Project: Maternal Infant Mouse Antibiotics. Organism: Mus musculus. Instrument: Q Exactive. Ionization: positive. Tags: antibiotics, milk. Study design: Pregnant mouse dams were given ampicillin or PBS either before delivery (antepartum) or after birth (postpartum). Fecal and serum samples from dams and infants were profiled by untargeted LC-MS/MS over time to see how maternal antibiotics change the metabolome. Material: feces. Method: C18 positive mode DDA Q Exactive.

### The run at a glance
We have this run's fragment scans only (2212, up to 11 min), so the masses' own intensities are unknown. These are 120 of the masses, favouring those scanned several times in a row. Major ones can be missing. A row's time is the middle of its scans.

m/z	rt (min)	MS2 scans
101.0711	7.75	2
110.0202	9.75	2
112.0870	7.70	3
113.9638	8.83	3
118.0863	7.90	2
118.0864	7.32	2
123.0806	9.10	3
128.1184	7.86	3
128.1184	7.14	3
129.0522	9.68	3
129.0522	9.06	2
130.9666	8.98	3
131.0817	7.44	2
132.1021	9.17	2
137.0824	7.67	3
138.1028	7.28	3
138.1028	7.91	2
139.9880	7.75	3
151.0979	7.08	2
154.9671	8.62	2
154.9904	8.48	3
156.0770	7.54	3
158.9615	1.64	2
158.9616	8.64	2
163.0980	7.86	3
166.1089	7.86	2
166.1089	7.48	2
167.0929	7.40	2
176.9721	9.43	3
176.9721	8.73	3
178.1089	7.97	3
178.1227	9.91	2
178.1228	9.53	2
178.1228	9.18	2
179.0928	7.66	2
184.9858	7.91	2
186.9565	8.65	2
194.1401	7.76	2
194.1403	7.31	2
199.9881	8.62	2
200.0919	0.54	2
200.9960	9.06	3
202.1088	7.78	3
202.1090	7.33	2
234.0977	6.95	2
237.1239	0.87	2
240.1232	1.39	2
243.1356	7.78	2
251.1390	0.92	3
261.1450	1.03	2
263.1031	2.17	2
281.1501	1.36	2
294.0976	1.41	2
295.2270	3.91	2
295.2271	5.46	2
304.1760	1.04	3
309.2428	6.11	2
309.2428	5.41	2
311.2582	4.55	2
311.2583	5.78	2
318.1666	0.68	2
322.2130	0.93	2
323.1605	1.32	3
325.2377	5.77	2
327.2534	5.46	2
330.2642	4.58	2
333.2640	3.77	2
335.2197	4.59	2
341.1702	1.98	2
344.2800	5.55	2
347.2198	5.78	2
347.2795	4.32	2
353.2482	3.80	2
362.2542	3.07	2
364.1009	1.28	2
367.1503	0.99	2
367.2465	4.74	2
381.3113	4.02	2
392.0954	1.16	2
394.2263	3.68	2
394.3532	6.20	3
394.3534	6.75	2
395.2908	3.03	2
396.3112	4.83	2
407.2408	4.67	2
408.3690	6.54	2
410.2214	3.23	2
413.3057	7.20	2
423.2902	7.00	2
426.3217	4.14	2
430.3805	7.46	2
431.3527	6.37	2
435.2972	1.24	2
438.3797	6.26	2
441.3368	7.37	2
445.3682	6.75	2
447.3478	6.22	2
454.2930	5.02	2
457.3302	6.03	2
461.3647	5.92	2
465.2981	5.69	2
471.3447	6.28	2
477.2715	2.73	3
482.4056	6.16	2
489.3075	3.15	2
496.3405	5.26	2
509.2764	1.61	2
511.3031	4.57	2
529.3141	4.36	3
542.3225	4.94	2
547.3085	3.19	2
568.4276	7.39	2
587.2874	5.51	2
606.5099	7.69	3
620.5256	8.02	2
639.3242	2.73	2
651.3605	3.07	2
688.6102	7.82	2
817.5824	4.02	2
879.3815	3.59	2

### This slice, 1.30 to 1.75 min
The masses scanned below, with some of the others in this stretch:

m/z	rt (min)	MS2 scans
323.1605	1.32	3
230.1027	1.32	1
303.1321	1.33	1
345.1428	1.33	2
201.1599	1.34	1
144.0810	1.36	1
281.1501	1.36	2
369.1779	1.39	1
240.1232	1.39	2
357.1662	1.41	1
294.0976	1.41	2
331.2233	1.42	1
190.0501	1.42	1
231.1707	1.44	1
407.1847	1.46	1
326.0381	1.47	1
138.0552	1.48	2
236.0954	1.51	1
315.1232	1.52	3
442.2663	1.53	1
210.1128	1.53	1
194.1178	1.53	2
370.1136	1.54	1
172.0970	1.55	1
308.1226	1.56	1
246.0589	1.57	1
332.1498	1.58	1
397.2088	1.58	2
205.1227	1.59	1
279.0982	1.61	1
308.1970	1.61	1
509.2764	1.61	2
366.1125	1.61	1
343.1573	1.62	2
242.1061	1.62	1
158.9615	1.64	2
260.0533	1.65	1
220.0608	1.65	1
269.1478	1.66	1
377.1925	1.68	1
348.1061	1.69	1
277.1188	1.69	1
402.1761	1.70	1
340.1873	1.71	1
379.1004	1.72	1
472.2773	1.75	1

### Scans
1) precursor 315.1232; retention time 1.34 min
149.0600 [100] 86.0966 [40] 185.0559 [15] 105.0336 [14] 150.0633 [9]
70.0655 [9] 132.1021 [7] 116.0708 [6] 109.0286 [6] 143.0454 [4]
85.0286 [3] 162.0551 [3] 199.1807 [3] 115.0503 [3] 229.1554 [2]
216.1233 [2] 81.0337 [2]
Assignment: Fragments with one fitting formula: 132.1021 C6H14NO2+, 116.0708 C5H10NO2+, 109.0286 C6H5O2+, 86.0966 C5H12N+, 70.0655 C4H8N+. Possible markers: 86.0966 (leucine or isoleucine immonium).

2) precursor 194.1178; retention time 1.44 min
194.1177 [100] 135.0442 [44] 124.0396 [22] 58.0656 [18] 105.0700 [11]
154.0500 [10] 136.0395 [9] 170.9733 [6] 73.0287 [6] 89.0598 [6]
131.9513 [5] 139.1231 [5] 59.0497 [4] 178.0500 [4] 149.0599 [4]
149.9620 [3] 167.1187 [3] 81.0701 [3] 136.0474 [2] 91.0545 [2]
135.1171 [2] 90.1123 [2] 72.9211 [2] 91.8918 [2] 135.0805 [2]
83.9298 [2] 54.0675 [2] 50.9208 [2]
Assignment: Likely formula C11H15NO2 ([M+H]+, ion C11H16NO2+).
Possible structures for C11H15NO2 [M+H]+ (probability):
3,4-Methylenedioxy-N-methylamphetamine (MDMA), CNC(C)Cc1ccc2c(c1)OCO2: 0.06
1,3-Benzodioxolylbutanamine, CCC(N)Cc1ccc2c(c1)OCO2: 0.06
CNC(C)Cc1cccc(C(=O)O)c1 (in silico): 0.03
none of these: 0.85
Peaks:
58.0656 C3H8N+ (loss of C8H8O2)
59.0497 C3H7O+ (loss of C8H9NO)
73.0287 C3H5O2+ (loss of C8H11N)
81.0701 C6H9+ (loss of C5H7NO2)
91.0545 C7H7+ (loss of C4H9NO2)
105.0700 C8H9+ (loss of C3H7NO2)
124.0396 C6H6NO2+ (loss of C5H10)
135.0442 C8H7O2+ (loss of C3H9N)
135.0805 C9H11O+ (loss of C2H5NO)
135.1171 C10H15+ (loss of CHNO2)
136.0395 C7H6NO2+ (loss of C4H10)
149.0599 C9H9O2+ (loss of C2H7N)
194.1177 precursor

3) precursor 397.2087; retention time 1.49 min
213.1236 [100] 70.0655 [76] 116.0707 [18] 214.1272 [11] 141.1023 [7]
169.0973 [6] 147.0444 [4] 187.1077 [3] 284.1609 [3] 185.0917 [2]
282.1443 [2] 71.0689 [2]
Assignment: Likely formula C18H28N4O6 ([M+H]+, ion C18H29N4O6+). Class: Polypeptides.
Possible structures for C18H28N4O6 [M+H]+ (probability):
CC(=O)NC(C)C(=O)NC(C)C(=O)N1CCCC1C(=O)N1CCCC1C(=O)O (in silico): 0.13
none of these: 0.87
Peaks:
70.0655 C4H8N+
116.0707 C5H10NO2+
141.1023 C7H13N2O+
147.0444 C9H7O2+
169.0973 C8H13N2O2+
213.1236 C10H17N2O3+ (loss of C8H12N2O3)

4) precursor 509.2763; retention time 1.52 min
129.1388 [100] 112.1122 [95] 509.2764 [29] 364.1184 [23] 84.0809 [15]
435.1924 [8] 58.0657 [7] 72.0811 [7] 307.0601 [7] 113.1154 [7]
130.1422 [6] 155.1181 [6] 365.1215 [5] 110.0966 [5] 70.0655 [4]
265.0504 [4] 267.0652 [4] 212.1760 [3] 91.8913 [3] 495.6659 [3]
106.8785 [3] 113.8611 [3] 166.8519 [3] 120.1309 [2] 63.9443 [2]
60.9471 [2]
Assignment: Fragments with one fitting formula: 155.1181 C8H15N2O+, 129.1388 C7H17N2+, 112.1122 C7H14N+, 84.0809 C5H10N+, 72.0811 C4H10N+, 58.0657 C3H8N+. Possible markers: 84.0809 (lysine or pipecolate immonium). Candidate ion formulas, none certain: C28H37N4O5+ 0.15.

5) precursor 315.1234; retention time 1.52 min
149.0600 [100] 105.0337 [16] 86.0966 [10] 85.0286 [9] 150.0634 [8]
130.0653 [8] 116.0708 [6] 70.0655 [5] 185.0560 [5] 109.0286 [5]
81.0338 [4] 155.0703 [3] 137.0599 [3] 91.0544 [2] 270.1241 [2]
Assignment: Fragments with one fitting formula: 130.0653 C9H8N+, 116.0708 C5H10NO2+, 86.0966 C5H12N+, 85.0286 C4H5O2+, 70.0655 C4H8N+.

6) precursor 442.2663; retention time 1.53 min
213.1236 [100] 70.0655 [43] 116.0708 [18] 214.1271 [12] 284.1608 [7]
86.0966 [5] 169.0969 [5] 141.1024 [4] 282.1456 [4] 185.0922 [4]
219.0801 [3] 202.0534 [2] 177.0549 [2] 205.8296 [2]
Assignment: Ion formula probably C20H36N5O6+.
Peaks:
70.0655 C4H8N+
86.0966 C5H12N+
116.0708 C5H10NO2+
141.1024 C7H13N2O+
169.0969 C8H13N2O2+
213.1236 C10H17N2O3+
284.1608 C13H22N3O4+ (loss of C7H14N2O2)

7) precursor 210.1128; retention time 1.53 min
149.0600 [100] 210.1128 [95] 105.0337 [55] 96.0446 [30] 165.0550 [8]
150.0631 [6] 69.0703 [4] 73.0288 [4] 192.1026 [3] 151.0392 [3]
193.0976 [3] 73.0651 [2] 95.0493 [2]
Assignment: The ion is C11H16NO3+.
Possible structures for C11H15NO3 [M+H]+ (probability):
N,N-bis(2-hydroxyethyl)benzamide, O=C(c1ccccc1)N(CCO)CCO: 0.11
none of these: 0.89
Peaks:
96.0446 C5H6NO+ (loss of C6H10O2)
105.0337 C7H5O+ (loss of C4H11NO2)
149.0600 C9H9O2+ (loss of C2H7NO)
165.0550 C9H9O3+ (loss of C2H7N)
210.1128 precursor

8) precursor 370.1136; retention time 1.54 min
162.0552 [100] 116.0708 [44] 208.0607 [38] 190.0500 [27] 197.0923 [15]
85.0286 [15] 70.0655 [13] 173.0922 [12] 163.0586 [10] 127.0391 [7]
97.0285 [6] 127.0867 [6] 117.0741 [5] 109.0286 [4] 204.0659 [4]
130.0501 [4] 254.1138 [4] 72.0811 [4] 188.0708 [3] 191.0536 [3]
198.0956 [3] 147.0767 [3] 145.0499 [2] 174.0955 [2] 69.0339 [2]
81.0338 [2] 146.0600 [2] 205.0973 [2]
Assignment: Likely formula C16H19NO9 ([M+H]+, ion C16H20NO9+).
Peaks:
70.0655 C4H8N+
85.0286 C4H5O2+
97.0285 C5H5O2+
109.0286 C6H5O2+
116.0708 C5H10NO2+
127.0391 C6H7O3+
162.0552 C9H8NO2+
190.0500 C10H8NO3+ (loss of C6H12O6)
208.0607 C10H10NO4+ (loss of C6H10O5)

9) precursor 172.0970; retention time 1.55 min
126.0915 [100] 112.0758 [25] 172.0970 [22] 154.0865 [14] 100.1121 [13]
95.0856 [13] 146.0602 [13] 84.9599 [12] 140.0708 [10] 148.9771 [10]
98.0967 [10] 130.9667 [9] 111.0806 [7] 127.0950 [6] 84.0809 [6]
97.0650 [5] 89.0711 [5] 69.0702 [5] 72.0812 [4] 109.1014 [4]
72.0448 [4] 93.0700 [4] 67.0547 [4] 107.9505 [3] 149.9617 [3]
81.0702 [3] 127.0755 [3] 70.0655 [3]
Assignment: Likely formula C8H13NO3 ([M+H]+, ion C8H14NO3+).
Peaks:
69.0702 C5H9+ (loss of C3H5NO3)
72.0448 C3H6NO+ (loss of C5H8O2)
72.0812 C4H10N+ (loss of C4H4O3)
84.0809 C5H10N+ (loss of C3H4O3)
95.0856 C7H11+ (loss of CH3NO3)
97.0650 C6H9O+ (loss of C2H5NO2)
98.0967 C6H12N+ (loss of C2H2O3)
100.1121 C6H14N+ (loss of C2O3)
111.0806 C7H11O+ (loss of CH3NO2)
112.0758 C6H10NO+ (loss of C2H4O2)
126.0915 C7H12NO+ (loss of CH2O2)
140.0708 C7H10NO2+ (loss of CH4O)
154.0865 C8H12NO2+ (loss of H2O)
172.0970 precursor

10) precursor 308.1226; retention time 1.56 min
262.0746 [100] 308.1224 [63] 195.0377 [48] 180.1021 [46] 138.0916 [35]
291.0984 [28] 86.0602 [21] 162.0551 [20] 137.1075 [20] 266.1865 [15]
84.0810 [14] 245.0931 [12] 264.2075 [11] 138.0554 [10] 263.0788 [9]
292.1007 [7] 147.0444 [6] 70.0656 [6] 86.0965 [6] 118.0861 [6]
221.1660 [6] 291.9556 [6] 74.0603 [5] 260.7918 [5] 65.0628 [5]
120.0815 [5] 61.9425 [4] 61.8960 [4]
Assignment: Likely formula C12H19N3O5 ([M+Na]+, ion C12H19N3NaO5+). Another ion of the same compound would help confirm this.
Peaks:
70.0656 C4H8N+
74.0603 C3H8NO+
84.0810 C5H10N+
86.0602 C4H8NO+
86.0965 C5H12N+
118.0861 C5H12NO2+ (loss of C7H7N2NaO3)
120.0815 C8H10N+ (loss of C4H9N2NaO5)
137.1075 C8H13N2+ (loss of C4H6NNaO5)
138.0554 C7H8NO2+ (loss of C5H11N2NaO3)
138.0916 C8H12NO+ (loss of C4H7N2NaO4)
147.0444 C9H7O2+
162.0551 C9H8NO2+
180.1021 C10H14NO2+ (loss of C2H5N2NaO3)
195.0377 C6H8N2NaO4+ (loss of C6H11NO)
308.1224 precursor

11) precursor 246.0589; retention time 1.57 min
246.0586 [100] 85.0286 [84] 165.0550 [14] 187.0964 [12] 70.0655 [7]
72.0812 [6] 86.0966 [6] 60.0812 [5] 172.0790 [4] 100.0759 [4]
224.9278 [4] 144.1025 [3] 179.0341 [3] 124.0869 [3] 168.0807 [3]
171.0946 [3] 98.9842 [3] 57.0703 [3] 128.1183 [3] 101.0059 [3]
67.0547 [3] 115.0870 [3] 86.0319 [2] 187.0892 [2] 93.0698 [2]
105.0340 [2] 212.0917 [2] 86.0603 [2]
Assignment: Fragments with one fitting formula: 85.0286 C4H5O2+, 60.0812 C3H10N+. Possible markers: 85.0286 (the acylcarnitine marker). Candidate ion formulas, none certain: C13H12NO2S+ 0.70.

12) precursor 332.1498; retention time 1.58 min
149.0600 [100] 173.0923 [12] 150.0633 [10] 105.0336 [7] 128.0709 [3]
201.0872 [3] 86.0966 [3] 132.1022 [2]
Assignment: [M+NH4]+ of C18H18O5; probably Diethylene glycol dibenzoate, O=C(OCCOCCOC(=O)c1ccccc1)c1ccccc1 or a near isomer. Class: Benzene and substituted derivatives.
Possible structures for C18H18O5 [M+NH4]+ (probability):
Diethylene glycol dibenzoate, O=C(OCCOCCOC(=O)c1ccccc1)c1ccccc1: 0.48
none of these: 0.52
Peaks:
105.0336 C7H5O+
149.0600 C9H9O2+ (loss of C9H13NO3)

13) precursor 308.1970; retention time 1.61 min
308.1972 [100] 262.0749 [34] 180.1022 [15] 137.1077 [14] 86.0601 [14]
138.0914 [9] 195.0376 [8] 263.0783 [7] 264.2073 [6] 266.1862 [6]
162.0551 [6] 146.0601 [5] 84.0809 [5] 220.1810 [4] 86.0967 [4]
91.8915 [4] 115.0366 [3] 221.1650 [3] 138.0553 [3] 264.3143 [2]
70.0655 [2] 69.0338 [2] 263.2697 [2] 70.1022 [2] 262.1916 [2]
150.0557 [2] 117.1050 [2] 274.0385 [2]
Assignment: Ion formula probably C16H26N3O3+. This scan alone may not settle the call.
Peaks:
69.0338 C4H5O+
70.0655 C4H8N+
84.0809 C5H10N+
86.0601 C4H8NO+
86.0967 C5H12N+
137.1077 C8H13N2+ (loss of C8H13NO3)
138.0553 C7H8NO2+ (loss of C9H18N2O)
138.0914 C8H12NO+ (loss of C8H14N2O2)
146.0601 C9H8NO+ (loss of C7H18N2O2)
150.0557 C8H8NO2+ (loss of C8H18N2O)
162.0551 C9H8NO2+ (loss of C7H18N2O)
180.1022 C10H14NO2+ (loss of C6H12N2O)
220.1810 C13H22N3+ (loss of C3H4O3)
221.1650 C13H21N2O+ (loss of C3H5NO2)
262.1916 C15H24N3O+ (loss of CH2O2)
264.2073 C15H26N3O+ (loss of CO2)
266.1862 C14H24N3O2+ (loss of C2H2O)
308.1972 precursor

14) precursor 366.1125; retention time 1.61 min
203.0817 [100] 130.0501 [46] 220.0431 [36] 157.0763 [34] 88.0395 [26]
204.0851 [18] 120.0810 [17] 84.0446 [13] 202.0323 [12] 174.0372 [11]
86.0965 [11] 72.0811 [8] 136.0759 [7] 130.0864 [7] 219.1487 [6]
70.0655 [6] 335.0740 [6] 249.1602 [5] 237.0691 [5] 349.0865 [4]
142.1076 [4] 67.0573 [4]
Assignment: Ion formula probably C16H20N3O5S+.
Possible structures for C16H19N3O5S [M+H]+ (probability):
CC(=O)NC(CSC(c1c[nH]c2ccccc12)C(N)C(=O)O)C(=O)O (in silico): 0.17
none of these: 0.83
Peaks:
70.0655 C4H8N+
72.0811 C4H10N+
84.0446 C4H6NO+
86.0965 C5H12N+
88.0395 C3H6NO2+
120.0810 C8H10N+
130.0501 C5H8NO3+
130.0864 C6H12NO2+
136.0759 C8H10NO+
157.0763 C10H9N2+
174.0372 C10H8NS+ (loss of C6H12N2O5)
202.0323 C11H8NOS+ (loss of C5H12N2O4)
203.0817 C11H11N2O2+ (loss of C5H9NO3S)
219.1487 C13H19N2O+ (loss of C3HNO4S)
220.0431 C11H10NO2S+ (loss of C5H10N2O3)
237.0691 C11H13N2O2S+ (loss of C5H7NO3)
349.0865 C16H17N2O5S+ (loss of NH3)

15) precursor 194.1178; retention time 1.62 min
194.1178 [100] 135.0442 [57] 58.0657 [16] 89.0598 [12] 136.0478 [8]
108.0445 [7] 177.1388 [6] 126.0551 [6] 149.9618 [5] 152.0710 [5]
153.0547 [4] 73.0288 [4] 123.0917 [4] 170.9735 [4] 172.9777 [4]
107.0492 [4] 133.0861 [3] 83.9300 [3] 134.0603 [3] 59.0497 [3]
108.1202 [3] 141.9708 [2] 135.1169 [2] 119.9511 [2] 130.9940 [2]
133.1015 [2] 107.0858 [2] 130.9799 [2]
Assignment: Ion formula probably C11H16NO2+.
Possible structures for C11H16NO2 [M]+ (probability):
(3-carboxyphenyl)methyl-trimethylazanium, C[N+](C)(C)Cc1cccc(C(=O)O)c1: 0.36
(4-carboxyphenyl)methyl-trimethylazanium, C[N+](C)(C)Cc1ccc(C(=O)O)cc1: 0.05
none of these: 0.59
Peaks:
58.0657 C3H8N+ (loss of C8H8O2)
59.0497 C3H7O+ (loss of C8H9NO)
73.0288 C3H5O2+ (loss of C8H11N)
107.0492 C7H7O+ (loss of C4H9NO)
108.0445 C6H6NO+ (loss of C5H10O)
126.0551 C6H8NO2+ (loss of C5H8)
133.1015 C10H13+ (loss of CH3NO2)
134.0603 C8H8NO+ (loss of C3H8O)
135.0442 C8H7O2+ (loss of C3H9N)
135.1169 C10H15+ (loss of CHNO2)
152.0710 C8H10NO2+ (loss of C3H6)
194.1178 precursor

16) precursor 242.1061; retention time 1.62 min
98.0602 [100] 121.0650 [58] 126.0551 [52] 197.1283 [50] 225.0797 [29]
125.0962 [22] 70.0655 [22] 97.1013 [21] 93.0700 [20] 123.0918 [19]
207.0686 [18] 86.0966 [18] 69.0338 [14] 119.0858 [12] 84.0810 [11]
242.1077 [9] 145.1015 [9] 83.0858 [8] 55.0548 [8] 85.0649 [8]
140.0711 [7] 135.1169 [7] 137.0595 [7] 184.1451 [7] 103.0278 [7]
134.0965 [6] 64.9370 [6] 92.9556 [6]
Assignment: Mass differences fit NH3 to 225.0797, H2O + NH3 to 207.0686. Fragments with one fitting formula: 135.1169 C10H15+, 134.0965 C9H12N+, 125.0962 C8H13O+, 123.0918 C7H11N2+, 121.0650 C8H9O+, 119.0858 C9H11+, 98.0602 C5H8NO+, 97.1013 C7H13+, 93.0700 C7H9+, 86.0966 C5H12N+, 85.0649 C5H9O+, 84.0810 C5H10N+, 83.0858 C6H11+, 70.0655 C4H8N+, 69.0338 C4H5O+, 55.0548 C4H7+. Possible markers: 86.0966 (leucine or isoleucine immonium), 70.0655 (proline immonium). Candidate ion formulas, none certain: C8H20NO5S+ 0.41.

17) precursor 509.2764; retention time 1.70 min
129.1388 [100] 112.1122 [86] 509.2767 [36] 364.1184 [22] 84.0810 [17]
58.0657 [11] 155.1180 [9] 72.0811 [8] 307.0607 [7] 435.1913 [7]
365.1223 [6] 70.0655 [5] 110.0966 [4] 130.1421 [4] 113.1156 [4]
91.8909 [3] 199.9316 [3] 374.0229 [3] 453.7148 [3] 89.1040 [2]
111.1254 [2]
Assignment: Fragments with one fitting formula: 155.1180 C8H15N2O+, 129.1388 C7H17N2+, 112.1122 C7H14N+, 84.0810 C5H10N+, 72.0811 C4H10N+, 58.0657 C3H8N+. Possible markers: 84.0810 (lysine or pipecolate immonium). Candidate ion formulas, none certain: C28H37N4O5+ 0.17.

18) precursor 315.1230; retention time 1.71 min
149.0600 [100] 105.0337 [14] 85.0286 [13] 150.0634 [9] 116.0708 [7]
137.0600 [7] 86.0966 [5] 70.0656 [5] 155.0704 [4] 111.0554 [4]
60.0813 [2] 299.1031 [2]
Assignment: Likely Diethylene glycol dibenzoate, O=C(OCCOCCOC(=O)c1ccccc1)c1ccccc1 (C18H18O5, [M+H]+).
Possible structures for C18H18O5 [M+H]+ (probability):
Diethylene glycol dibenzoate, O=C(OCCOCCOC(=O)c1ccccc1)c1ccccc1: 0.81
none of these: 0.19
Peaks:
85.0286 C4H5O2+
105.0337 C7H5O+ benzoyl
137.0600 C8H9O2+ (loss of C10H10O3)
149.0600 C9H9O2+ (loss of C9H10O3)
155.0704 C8H11O3+ (loss of C10H8O2)

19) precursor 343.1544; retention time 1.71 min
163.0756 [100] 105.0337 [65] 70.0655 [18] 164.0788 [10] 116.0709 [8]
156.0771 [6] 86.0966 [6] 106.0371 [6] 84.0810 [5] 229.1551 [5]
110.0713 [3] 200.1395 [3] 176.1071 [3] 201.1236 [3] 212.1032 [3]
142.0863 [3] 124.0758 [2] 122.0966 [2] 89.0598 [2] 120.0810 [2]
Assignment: Fragments with one fitting formula: 156.0771 C6H10N3O2+, 116.0709 C5H10NO2+, 86.0966 C5H12N+, 84.0810 C5H10N+, 70.0655 C4H8N+. Possible markers: 70.0655 (proline immonium).

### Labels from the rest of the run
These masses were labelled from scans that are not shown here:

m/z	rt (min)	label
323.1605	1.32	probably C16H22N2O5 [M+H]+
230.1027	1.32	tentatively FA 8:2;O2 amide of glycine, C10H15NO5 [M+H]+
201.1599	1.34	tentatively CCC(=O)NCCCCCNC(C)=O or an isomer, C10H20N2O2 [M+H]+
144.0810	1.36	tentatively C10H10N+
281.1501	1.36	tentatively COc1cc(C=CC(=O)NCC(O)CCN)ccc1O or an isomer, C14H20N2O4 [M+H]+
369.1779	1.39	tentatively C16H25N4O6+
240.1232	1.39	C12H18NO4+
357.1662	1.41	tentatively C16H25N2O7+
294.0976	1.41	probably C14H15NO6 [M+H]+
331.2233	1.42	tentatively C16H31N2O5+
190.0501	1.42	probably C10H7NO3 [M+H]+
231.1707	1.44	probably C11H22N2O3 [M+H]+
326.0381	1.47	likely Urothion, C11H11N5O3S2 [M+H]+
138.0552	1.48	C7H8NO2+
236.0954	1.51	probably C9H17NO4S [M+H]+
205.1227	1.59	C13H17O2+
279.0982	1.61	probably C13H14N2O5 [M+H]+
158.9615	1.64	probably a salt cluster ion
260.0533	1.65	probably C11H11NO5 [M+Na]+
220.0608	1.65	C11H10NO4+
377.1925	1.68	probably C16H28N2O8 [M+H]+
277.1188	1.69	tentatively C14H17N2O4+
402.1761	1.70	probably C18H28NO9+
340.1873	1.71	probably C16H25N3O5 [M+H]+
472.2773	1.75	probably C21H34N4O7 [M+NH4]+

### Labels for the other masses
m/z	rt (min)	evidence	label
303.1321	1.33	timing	probably [M+Na]+ of the molecule that gives 281.1501 (tentatively COc1cc(C=CC(=O)NCC(O)CCN)ccc1O or an isomer)
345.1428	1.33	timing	probably [M+Na]+ of the molecule that gives 323.1605 (C16H22N2O5)
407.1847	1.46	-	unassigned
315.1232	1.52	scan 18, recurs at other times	likely Diethylene glycol dibenzoate, C18H18O5 [M+H]+, usually a lab contaminant (perhaps background, or a peak's tail)
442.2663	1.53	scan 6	tentatively C20H36N5O6+
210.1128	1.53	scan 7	C11H16NO3+
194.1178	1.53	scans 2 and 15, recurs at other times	probably C11H15NO2 [M+H]+ (perhaps background, or a peak's tail)
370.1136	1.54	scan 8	probably C16H19NO9 [M+H]+
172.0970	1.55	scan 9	probably C8H13NO3 [M+H]+
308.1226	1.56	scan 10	probably C12H19N3O5 [M+Na]+
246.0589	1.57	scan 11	unassigned
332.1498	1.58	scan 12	likely Diethylene glycol dibenzoate or an isomer, C18H18O5 [M+NH4]+, usually a lab contaminant
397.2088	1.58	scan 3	probably C18H28N4O6 [M+H]+
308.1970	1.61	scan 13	tentatively C16H26N3O3+
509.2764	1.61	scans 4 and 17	unassigned
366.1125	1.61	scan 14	tentatively C16H20N3O5S+
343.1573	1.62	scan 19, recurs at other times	unassigned (perhaps background, or a peak's tail)
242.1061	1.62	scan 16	unassigned
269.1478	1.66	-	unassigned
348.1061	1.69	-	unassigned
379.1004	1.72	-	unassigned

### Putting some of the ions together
- At 1.32 min, 2 masses probably come from one molecule, C16H22N2O5: 323.1605 [M+H]+ and 345.1428 [M+Na]+.
- At 1.36 min, 2 masses probably come from one molecule, tentatively COc1cc(C=CC(=O)NCC(O)CCN)ccc1O or an isomer (C14H20N2O4): 281.1501 [M+H]+ and 303.1321 [M+Na]+.